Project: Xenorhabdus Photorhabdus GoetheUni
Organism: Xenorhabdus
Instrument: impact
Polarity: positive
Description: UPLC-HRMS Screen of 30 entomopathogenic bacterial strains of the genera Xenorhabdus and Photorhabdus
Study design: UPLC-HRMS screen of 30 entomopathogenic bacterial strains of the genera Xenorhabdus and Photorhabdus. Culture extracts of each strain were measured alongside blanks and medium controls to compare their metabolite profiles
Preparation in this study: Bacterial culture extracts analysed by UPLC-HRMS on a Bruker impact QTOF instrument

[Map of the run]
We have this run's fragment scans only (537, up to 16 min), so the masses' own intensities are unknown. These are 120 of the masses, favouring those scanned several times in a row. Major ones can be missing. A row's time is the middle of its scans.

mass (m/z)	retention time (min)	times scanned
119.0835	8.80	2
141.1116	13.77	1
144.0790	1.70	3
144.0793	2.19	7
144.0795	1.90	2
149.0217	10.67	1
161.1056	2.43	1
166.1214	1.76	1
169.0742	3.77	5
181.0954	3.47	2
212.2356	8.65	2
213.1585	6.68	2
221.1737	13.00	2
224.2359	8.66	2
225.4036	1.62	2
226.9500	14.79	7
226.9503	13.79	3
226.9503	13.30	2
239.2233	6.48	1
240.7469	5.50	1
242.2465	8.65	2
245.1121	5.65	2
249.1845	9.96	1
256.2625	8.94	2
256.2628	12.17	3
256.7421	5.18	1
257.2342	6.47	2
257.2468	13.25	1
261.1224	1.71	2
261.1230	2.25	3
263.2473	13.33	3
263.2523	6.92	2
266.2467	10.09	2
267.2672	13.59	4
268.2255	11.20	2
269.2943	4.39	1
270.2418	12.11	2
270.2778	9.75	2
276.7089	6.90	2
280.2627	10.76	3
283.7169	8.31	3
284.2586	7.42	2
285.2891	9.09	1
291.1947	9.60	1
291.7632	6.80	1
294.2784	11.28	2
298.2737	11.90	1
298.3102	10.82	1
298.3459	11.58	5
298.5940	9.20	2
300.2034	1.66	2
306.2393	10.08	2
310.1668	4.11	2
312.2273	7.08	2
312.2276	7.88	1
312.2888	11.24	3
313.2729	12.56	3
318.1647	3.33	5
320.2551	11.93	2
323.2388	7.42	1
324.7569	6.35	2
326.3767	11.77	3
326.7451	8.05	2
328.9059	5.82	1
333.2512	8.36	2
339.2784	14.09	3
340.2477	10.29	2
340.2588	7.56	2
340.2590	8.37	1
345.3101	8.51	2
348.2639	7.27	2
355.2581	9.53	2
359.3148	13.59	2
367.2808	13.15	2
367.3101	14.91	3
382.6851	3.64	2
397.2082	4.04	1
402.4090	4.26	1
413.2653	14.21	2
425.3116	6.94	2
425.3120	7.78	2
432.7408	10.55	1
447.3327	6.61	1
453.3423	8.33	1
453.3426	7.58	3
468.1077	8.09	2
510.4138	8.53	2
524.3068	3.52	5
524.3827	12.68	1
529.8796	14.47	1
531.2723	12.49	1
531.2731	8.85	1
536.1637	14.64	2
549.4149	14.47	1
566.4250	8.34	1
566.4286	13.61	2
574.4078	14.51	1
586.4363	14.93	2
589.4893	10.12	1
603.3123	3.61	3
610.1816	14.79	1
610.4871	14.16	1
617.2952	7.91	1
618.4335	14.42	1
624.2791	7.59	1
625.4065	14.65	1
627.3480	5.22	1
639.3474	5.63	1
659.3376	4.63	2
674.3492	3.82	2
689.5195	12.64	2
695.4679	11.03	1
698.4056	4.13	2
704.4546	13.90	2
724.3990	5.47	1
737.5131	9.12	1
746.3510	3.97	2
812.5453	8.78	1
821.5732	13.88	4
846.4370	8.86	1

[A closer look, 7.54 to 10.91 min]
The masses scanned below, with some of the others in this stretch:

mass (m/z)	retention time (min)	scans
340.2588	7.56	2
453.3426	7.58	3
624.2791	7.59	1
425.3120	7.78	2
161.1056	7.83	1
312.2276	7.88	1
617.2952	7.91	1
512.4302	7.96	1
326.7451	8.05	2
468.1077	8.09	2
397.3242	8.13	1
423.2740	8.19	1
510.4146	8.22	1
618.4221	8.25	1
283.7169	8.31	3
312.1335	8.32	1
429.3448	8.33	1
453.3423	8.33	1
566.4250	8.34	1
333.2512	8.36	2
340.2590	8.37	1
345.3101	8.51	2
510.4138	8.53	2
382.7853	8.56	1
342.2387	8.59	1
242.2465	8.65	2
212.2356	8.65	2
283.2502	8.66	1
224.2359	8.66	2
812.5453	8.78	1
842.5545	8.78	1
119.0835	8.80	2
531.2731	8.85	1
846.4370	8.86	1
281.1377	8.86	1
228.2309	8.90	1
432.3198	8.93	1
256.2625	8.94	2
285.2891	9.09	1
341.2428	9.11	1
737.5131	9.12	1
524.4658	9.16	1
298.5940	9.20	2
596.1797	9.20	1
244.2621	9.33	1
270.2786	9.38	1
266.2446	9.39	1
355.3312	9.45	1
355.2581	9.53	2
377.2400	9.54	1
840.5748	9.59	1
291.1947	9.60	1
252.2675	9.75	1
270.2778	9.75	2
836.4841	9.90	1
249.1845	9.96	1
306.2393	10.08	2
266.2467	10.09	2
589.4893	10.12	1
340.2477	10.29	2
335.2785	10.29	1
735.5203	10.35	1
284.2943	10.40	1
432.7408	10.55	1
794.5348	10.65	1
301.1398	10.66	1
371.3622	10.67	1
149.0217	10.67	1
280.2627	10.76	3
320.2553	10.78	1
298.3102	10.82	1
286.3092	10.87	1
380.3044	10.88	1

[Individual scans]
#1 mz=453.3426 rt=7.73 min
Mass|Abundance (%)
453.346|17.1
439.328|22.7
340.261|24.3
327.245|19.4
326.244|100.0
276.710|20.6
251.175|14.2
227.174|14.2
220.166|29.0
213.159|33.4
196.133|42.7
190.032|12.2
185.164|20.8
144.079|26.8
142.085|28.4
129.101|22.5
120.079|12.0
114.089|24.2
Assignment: Ion formula probably C24H45N4O4+. The call may need more than this one scan.
Peak formulas, by exact mass: 114.089 = C6H12NO+ | 120.079 = C8H10N+ | 129.101 = C6H13N2O+ | 142.085 = C7H12NO2+ | 144.079 = C10H10N+ | 185.164 = C10H21N2O+ | 196.133 = C11H18NO2+ | 213.159 = C11H21N2O2+ | 220.166 = C14H22NO+ | 227.174 = C12H23N2O2+ | 251.175 = C14H23N2O2+ | 340.261 = C23H34NO+ | 439.328 = C23H43N4O4+ (CH2 lost)
Structure candidates for C24H44N4O4 [M+H]+, most likely first: O=C1CCCCC(=O)NCCCCCCNC(=O)CCCCC(=O)NCCCCCCN1 0.20 | not listed 0.80

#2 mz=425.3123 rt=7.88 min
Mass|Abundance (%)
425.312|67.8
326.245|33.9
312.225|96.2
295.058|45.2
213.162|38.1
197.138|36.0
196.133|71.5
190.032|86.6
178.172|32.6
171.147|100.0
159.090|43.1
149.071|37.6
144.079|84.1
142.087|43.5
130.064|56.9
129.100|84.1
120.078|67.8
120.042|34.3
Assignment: Small ions: 142.087 C7H12NO2+.

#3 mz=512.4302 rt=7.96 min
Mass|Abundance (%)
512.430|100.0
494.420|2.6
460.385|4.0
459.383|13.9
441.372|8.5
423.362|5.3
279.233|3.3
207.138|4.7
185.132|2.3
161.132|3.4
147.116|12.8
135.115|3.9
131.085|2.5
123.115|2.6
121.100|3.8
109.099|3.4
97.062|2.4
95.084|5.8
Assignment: Losses from the precursor: H2O to 494.420. Candidate ion formulas, none certain: C30H58NO5+, score 0.89. The first would be C30H57NO5 as [M+H]+. If C30H58NO5+: fragment formulas: 494.420 C30H56NO4+, 459.383 C30H51O3+, 441.372 C30H49O2+, 423.362 C30H47O+, 207.138 C13H19O2+, 185.132 C14H17+, 161.132 C12H17+, 147.116 C11H15+, 135.115 C10H15+, 131.085 C10H11+, 123.115 C9H15+, 121.100 C9H13+, 109.099 C8H13+, 97.062 C6H9O+, 95.084 C7H11+.

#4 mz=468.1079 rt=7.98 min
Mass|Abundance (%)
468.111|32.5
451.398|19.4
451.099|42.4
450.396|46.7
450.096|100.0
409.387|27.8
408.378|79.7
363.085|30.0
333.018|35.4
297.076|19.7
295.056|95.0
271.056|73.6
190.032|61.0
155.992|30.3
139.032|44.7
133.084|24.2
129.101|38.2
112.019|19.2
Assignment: Losses from the precursor: H2O to 450.096.

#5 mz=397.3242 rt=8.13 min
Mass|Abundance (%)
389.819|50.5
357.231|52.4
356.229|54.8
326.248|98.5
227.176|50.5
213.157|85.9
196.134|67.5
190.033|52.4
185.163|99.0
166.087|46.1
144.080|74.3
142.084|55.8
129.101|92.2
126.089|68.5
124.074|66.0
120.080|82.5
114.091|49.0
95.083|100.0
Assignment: Small ions: 144.080 C10H10N+, 120.080 C8H10N+.

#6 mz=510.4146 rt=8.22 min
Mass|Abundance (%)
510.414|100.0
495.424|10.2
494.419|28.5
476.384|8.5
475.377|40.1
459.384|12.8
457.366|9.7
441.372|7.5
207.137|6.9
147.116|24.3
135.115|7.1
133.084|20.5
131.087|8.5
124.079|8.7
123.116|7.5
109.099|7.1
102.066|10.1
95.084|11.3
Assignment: Ion formula probably C30H56NO5+.
Peak formulas, by exact mass: 95.084 = C7H11+ | 109.099 = C8H13+ | 123.116 = C9H15+ | 135.115 = C10H15+ | 147.116 = C11H15+ | 207.137 = C13H19O2+ | 457.366 = C30H49O3+ (2 H2O + NH3 lost) | 475.377 = C30H51O4+ (H2O + NH3 lost) | 510.414 = precursor

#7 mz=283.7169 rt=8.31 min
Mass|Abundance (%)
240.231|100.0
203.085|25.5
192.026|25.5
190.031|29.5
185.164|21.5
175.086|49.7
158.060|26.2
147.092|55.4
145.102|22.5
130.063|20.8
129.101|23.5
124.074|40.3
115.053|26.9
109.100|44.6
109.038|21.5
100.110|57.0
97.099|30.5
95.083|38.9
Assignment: Not annotated.

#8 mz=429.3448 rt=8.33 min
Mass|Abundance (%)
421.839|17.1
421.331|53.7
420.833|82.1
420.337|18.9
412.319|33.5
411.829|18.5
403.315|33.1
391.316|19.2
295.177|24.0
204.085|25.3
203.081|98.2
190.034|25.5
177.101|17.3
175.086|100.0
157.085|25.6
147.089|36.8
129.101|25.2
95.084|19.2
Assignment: Losses from the precursor: NH3 to 412.319.

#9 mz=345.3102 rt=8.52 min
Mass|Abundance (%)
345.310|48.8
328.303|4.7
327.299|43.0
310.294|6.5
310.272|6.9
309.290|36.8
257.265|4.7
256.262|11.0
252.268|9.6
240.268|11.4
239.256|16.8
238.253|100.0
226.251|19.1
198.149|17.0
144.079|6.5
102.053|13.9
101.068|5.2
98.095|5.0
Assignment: Likely formula C19H40N2O3 ([M+H]+, ion C19H41N2O3+).
Peak formulas, by exact mass: 98.095 = C6H12N+ | 102.053 = C4H8NO2+ | 226.251 = C15H32N+ | 238.253 = C16H32N+ | 240.268 = C16H34N+ | 252.268 = C17H34N+ (C2H7NO3 lost) | 256.262 = C16H34NO+ (C3H7NO2 lost) | 309.290 = C19H37N2O+ (2 H2O lost) | 310.272 = C19H36NO2+ (H2O + NH3 lost) | 327.299 = C19H39N2O2+ (H2O lost) | 345.310 = precursor

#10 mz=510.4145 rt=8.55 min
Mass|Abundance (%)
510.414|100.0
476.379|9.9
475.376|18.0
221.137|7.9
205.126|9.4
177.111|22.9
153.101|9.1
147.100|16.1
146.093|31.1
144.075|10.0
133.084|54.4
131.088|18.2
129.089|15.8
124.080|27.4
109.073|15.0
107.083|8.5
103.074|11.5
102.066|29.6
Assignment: Losses from the precursor: H2O + NH3 to 475.376.

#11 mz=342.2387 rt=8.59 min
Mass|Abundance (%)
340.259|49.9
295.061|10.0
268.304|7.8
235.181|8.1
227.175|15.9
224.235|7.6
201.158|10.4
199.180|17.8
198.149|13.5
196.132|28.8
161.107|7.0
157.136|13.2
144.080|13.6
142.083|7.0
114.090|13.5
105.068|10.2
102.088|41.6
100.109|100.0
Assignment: Small ions: 100.109 C6H14N+.

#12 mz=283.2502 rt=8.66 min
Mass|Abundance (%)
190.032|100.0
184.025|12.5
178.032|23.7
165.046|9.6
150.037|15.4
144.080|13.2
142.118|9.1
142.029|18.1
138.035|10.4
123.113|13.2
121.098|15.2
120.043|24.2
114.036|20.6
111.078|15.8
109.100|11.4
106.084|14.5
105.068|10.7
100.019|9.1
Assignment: Unknown.

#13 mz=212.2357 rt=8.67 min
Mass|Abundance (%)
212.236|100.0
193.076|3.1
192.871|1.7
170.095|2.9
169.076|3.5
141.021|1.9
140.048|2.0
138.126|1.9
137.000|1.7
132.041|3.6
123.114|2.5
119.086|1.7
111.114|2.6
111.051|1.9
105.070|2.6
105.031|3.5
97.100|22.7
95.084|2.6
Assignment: Ion formula probably C14H30N+.
Peak formulas, by exact mass: 95.084 = C7H11+ | 97.100 = C7H13+ | 212.236 = precursor

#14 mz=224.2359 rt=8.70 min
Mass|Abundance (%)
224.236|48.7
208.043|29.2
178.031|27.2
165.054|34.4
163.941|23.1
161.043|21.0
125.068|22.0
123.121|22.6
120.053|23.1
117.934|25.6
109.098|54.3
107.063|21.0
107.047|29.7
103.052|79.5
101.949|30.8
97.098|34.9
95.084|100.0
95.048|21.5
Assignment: Ion formula probably C15H30N+. Much of the strong signal is not assigned to this ion.

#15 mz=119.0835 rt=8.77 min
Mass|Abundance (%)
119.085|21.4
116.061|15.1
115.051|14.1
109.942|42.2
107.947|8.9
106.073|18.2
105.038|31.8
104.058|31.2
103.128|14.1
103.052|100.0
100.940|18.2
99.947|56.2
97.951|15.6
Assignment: Ion formula probably C9H11+. Much of the strong signal is not assigned to this ion.

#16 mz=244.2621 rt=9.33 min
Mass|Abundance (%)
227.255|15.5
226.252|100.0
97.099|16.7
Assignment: A weak lead: SPB 15:0;O, C15H33NO, [M+H]+.
Peak formulas, by exact mass: 97.099 = C7H13+ | 226.252 = C15H32N+ (H2O lost)

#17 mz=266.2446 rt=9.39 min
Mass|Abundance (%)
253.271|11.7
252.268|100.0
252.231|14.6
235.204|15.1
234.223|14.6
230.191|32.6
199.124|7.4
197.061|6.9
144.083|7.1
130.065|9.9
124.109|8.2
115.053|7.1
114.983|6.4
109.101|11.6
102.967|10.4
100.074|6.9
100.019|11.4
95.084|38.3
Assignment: Elutes with scan 16, and together they fit one molecule, C15H33NO, as [M+H]+ there and [M+Na]+ here. That would make the ion C15H33NNaO+.

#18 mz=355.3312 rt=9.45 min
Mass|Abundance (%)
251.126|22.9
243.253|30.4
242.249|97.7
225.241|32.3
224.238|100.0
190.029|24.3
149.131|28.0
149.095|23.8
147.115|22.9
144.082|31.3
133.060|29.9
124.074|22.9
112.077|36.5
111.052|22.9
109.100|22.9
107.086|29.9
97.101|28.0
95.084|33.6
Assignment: Small ions: 107.086 C8H11+, 97.101 C7H13+.

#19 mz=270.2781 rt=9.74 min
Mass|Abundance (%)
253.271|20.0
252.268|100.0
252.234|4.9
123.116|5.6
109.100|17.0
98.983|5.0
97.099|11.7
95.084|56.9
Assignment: Ion formula probably C17H36NO+. This scan alone may not settle the call.
Peak formulas, by exact mass: 95.084 = C7H11+ | 97.099 = C7H13+ | 109.100 = C8H13+ | 123.116 = C9H15+ | 252.268 = C17H34N+ (H2O lost)

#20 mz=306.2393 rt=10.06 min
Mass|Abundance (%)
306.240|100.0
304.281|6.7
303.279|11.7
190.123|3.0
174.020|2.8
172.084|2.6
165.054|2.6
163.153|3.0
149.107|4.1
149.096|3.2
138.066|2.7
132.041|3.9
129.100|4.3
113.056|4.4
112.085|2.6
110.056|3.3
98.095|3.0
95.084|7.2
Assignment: Small ions: 98.095 C6H12N+.

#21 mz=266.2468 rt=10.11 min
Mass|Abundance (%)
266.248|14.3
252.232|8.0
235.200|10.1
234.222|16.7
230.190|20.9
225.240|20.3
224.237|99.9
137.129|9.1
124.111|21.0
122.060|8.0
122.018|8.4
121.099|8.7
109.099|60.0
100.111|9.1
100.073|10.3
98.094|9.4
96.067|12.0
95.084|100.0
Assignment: Ion formula probably C17H32NO+.
Peak formulas, by exact mass: 95.084 = C7H11+ | 100.073 = C5H10NO+ | 100.111 = C6H14N+ | 109.099 = C8H13+ | 121.099 = C9H13+ | 124.111 = C8H14N+ | 224.237 = C15H30N+ (C2H2O lost) | 234.222 = C16H28N+ (CH4O lost) | 252.232 = C16H30NO+ (CH2 lost) | 266.248 = precursor

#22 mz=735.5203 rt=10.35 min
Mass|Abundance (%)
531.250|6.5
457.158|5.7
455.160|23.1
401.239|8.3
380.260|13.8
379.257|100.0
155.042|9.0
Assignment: Likely formula C19H36N2O4 ([2M+Na]+, ion C38H72N4NaO8+). Class: Carboxylic acids and derivatives. Another ion of the same compound would help confirm this.

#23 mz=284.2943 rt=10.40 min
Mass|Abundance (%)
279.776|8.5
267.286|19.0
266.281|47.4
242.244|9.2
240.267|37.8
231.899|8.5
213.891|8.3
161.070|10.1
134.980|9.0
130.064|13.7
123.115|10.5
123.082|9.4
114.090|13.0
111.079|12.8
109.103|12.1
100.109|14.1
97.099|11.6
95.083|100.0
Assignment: Ion formula C18H38NO+; adduct and structure open.
Peak formulas, by exact mass: 95.083 = C7H11+ | 97.099 = C7H13+ | 100.109 = C6H14N+ | 111.079 = C7H11O+ | 114.090 = C6H12NO+ | 123.115 = C9H15+ | 240.267 = C16H34N+ (C2H4O lost) | 242.244 = C15H32NO+ (C3H6 lost) | 266.281 = C18H36N+ (H2O lost)

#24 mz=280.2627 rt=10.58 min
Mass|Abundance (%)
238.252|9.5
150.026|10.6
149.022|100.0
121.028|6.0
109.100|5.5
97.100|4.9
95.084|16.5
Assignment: Ion formula probably C18H34NO+. This scan alone may not settle the call. Much of the strong signal is not assigned to this ion.

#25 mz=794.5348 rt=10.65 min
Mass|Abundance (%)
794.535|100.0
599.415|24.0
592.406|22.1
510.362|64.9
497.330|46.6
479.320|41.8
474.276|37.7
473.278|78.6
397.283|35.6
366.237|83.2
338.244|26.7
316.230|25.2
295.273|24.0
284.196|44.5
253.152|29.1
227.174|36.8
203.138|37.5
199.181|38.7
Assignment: Likely formula C40H71N7O9 ([M+H]+, ion C40H72N7O9+).
Peak formulas, by exact mass: 199.181 = C11H23N2O+ | 203.138 = C9H19N2O3+ | 227.174 = C12H23N2O2+ | 253.152 = C13H21N2O3+ | 295.273 = C18H35N2O+ | 316.230 = C14H30N5O3+ | 794.535 = precursor
Structure candidates for C40H71N7O9 [M+H]+, most likely first: Taxlllaid C, CC(C)CCC(=O)NC1C(=O)NC(C)C(=O)NC(CC(C)C)C(=O)NC(CC(C)C)C(=O)NC(CC(C)C)C(=O)NC(CC(C)C)C(=O)NC(C)C(=O)OC1C 0.20 | not listed 0.80

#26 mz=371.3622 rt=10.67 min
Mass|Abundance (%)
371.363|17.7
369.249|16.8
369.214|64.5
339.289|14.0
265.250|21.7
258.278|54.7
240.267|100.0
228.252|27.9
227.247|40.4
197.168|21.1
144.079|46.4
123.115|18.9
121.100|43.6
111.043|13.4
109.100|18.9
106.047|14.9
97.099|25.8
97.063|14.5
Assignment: Small ions: 97.099 C7H13+.

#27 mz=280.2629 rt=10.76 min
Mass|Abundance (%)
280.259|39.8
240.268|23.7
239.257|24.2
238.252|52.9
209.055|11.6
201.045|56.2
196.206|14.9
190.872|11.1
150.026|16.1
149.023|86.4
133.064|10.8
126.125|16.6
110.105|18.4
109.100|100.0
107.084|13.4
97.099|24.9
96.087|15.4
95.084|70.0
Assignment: Ion formula probably C18H34NO+.
Peak formulas, by exact mass: 95.084 = C7H11+ | 97.099 = C7H13+ | 107.084 = C8H11+ | 109.100 = C8H13+ | 126.125 = C8H16N+ | 196.206 = C13H26N+ (C5H8O lost) | 238.252 = C16H32N+ (C2H2O lost) | 280.259 = precursor

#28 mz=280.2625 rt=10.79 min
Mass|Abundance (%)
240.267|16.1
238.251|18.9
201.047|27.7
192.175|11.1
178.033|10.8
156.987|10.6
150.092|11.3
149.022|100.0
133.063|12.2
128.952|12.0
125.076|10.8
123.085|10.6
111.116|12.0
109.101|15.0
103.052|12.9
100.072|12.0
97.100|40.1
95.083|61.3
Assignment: Ion formula probably C18H34NO+. This scan alone may not settle the call.

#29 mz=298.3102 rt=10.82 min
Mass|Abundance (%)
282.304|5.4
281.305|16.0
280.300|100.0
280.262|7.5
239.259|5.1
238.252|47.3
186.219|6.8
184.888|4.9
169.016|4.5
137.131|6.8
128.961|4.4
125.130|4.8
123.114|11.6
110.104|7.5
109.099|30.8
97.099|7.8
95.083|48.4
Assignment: Likely formula C19H39NO ([M+H]+, ion C19H40NO+).
Peak formulas, by exact mass: 95.083 = C7H11+ | 97.099 = C7H13+ | 109.099 = C8H13+ | 123.114 = C9H15+ | 125.130 = C9H17+ | 137.131 = C10H17+ | 186.219 = C12H28N+ | 238.252 = C16H32N+ (C3H8O lost) | 280.300 = C19H38N+ (H2O lost)
Structure candidates for C19H39NO [M+H]+, most likely first: 1-aminononadec-3-en-2-ol, CCCCCCCCCCCCCCCC=CC(O)CN 0.07 | not listed 0.93

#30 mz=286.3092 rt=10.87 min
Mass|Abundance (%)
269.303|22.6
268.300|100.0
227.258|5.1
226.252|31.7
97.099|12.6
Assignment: Tentatively 1-aminooctadecan-4-ol, CCCCCCCCCCCCCCC(O)CCCN or a related isomer (C18H39NO, [M+H]+).
Peak formulas, by exact mass: 97.099 = C7H13+ | 226.252 = C15H32N+ (C3H8O lost) | 268.300 = C18H38N+ (H2O lost)

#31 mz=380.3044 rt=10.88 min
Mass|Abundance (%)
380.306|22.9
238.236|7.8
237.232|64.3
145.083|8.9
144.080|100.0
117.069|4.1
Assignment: Candidate ion formulas, none certain: C25H38N3+, score 0.50.

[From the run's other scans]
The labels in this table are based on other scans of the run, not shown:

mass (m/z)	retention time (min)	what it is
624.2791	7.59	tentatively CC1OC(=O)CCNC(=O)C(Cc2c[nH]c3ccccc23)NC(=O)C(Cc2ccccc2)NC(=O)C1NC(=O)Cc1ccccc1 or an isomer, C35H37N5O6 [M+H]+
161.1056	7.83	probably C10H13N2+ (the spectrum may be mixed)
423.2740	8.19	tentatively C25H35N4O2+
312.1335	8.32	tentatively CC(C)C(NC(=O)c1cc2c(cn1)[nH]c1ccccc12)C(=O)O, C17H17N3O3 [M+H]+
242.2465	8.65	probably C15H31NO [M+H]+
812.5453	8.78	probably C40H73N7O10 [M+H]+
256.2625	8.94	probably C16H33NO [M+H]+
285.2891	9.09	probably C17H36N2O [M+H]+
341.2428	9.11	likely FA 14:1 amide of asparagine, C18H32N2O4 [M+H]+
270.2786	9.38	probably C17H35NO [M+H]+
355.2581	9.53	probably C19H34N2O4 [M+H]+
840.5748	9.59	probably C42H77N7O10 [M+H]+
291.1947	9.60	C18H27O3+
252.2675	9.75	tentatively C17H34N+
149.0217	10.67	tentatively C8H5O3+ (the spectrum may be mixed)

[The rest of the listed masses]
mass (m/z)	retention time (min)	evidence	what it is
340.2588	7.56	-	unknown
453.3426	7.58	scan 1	tentatively C24H45N4O4+
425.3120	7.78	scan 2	unknown
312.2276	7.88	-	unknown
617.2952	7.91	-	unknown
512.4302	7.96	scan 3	unknown
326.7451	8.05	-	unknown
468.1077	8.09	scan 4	unknown
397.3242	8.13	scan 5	unknown
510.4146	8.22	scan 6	tentatively C30H56NO5+
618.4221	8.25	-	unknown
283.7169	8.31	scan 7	unknown
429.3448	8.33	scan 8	unknown
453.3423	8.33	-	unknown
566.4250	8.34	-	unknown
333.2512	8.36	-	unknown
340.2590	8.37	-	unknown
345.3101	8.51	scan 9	probably C19H40N2O3 [M+H]+
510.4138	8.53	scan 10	unknown
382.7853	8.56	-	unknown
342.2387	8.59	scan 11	unknown
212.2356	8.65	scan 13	tentatively C14H30N+
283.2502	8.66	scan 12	unknown
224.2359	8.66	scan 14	tentatively C15H30N+ (the spectrum may be mixed)
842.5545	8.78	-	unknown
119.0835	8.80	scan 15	tentatively C9H11+ (the spectrum may be mixed)
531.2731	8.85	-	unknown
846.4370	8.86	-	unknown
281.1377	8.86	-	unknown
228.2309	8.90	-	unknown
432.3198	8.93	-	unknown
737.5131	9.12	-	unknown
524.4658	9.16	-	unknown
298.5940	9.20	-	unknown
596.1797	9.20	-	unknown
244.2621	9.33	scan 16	tentatively SPB 15:0;O, C15H33NO [M+H]+
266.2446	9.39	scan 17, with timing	probably [M+Na]+ of the molecule that gives 244.2621 (tentatively SPB 15:0;O)
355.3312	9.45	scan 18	unknown
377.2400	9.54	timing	probably [M+Na]+ of the molecule that gives 355.2581 (C19H34N2O4)
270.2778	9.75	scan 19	tentatively C17H36NO+
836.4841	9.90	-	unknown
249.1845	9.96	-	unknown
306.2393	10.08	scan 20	unknown
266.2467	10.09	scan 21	tentatively C17H32NO+
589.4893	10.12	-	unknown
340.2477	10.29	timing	probably [M+H-NH3]+ of the molecule that gives 735.5203 (C19H36N2O4)
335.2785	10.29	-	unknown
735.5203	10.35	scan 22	probably C19H36N2O4 [2M+Na]+
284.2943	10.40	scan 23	C18H38NO+
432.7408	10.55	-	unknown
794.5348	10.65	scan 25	probably C40H71N7O9 [M+H]+
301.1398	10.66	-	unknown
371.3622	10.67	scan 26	unknown
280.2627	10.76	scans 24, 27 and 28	tentatively C18H34NO+ (the spectrum may be mixed)
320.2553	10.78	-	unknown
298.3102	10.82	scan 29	probably C19H39NO [M+H]+
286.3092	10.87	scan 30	tentatively 1-aminooctadecan-4-ol or an isomer, C18H39NO [M+H]+
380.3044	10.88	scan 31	unknown

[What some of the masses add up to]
- At 9.33 min, 2 masses probably come from one molecule, tentatively SPB 15:0;O (C15H33NO): 244.2621 [M+H]+ and 266.2446 [M+Na]+.
- At 9.53 min, 2 masses probably come from one molecule, C19H34N2O4: 355.2581 [M+H]+ and 377.2400 [M+Na]+.
- At 10.35 min, 2 masses probably come from one molecule, C19H36N2O4: 735.5203 [2M+Na]+ and 340.2477 [M+H-NH3]+.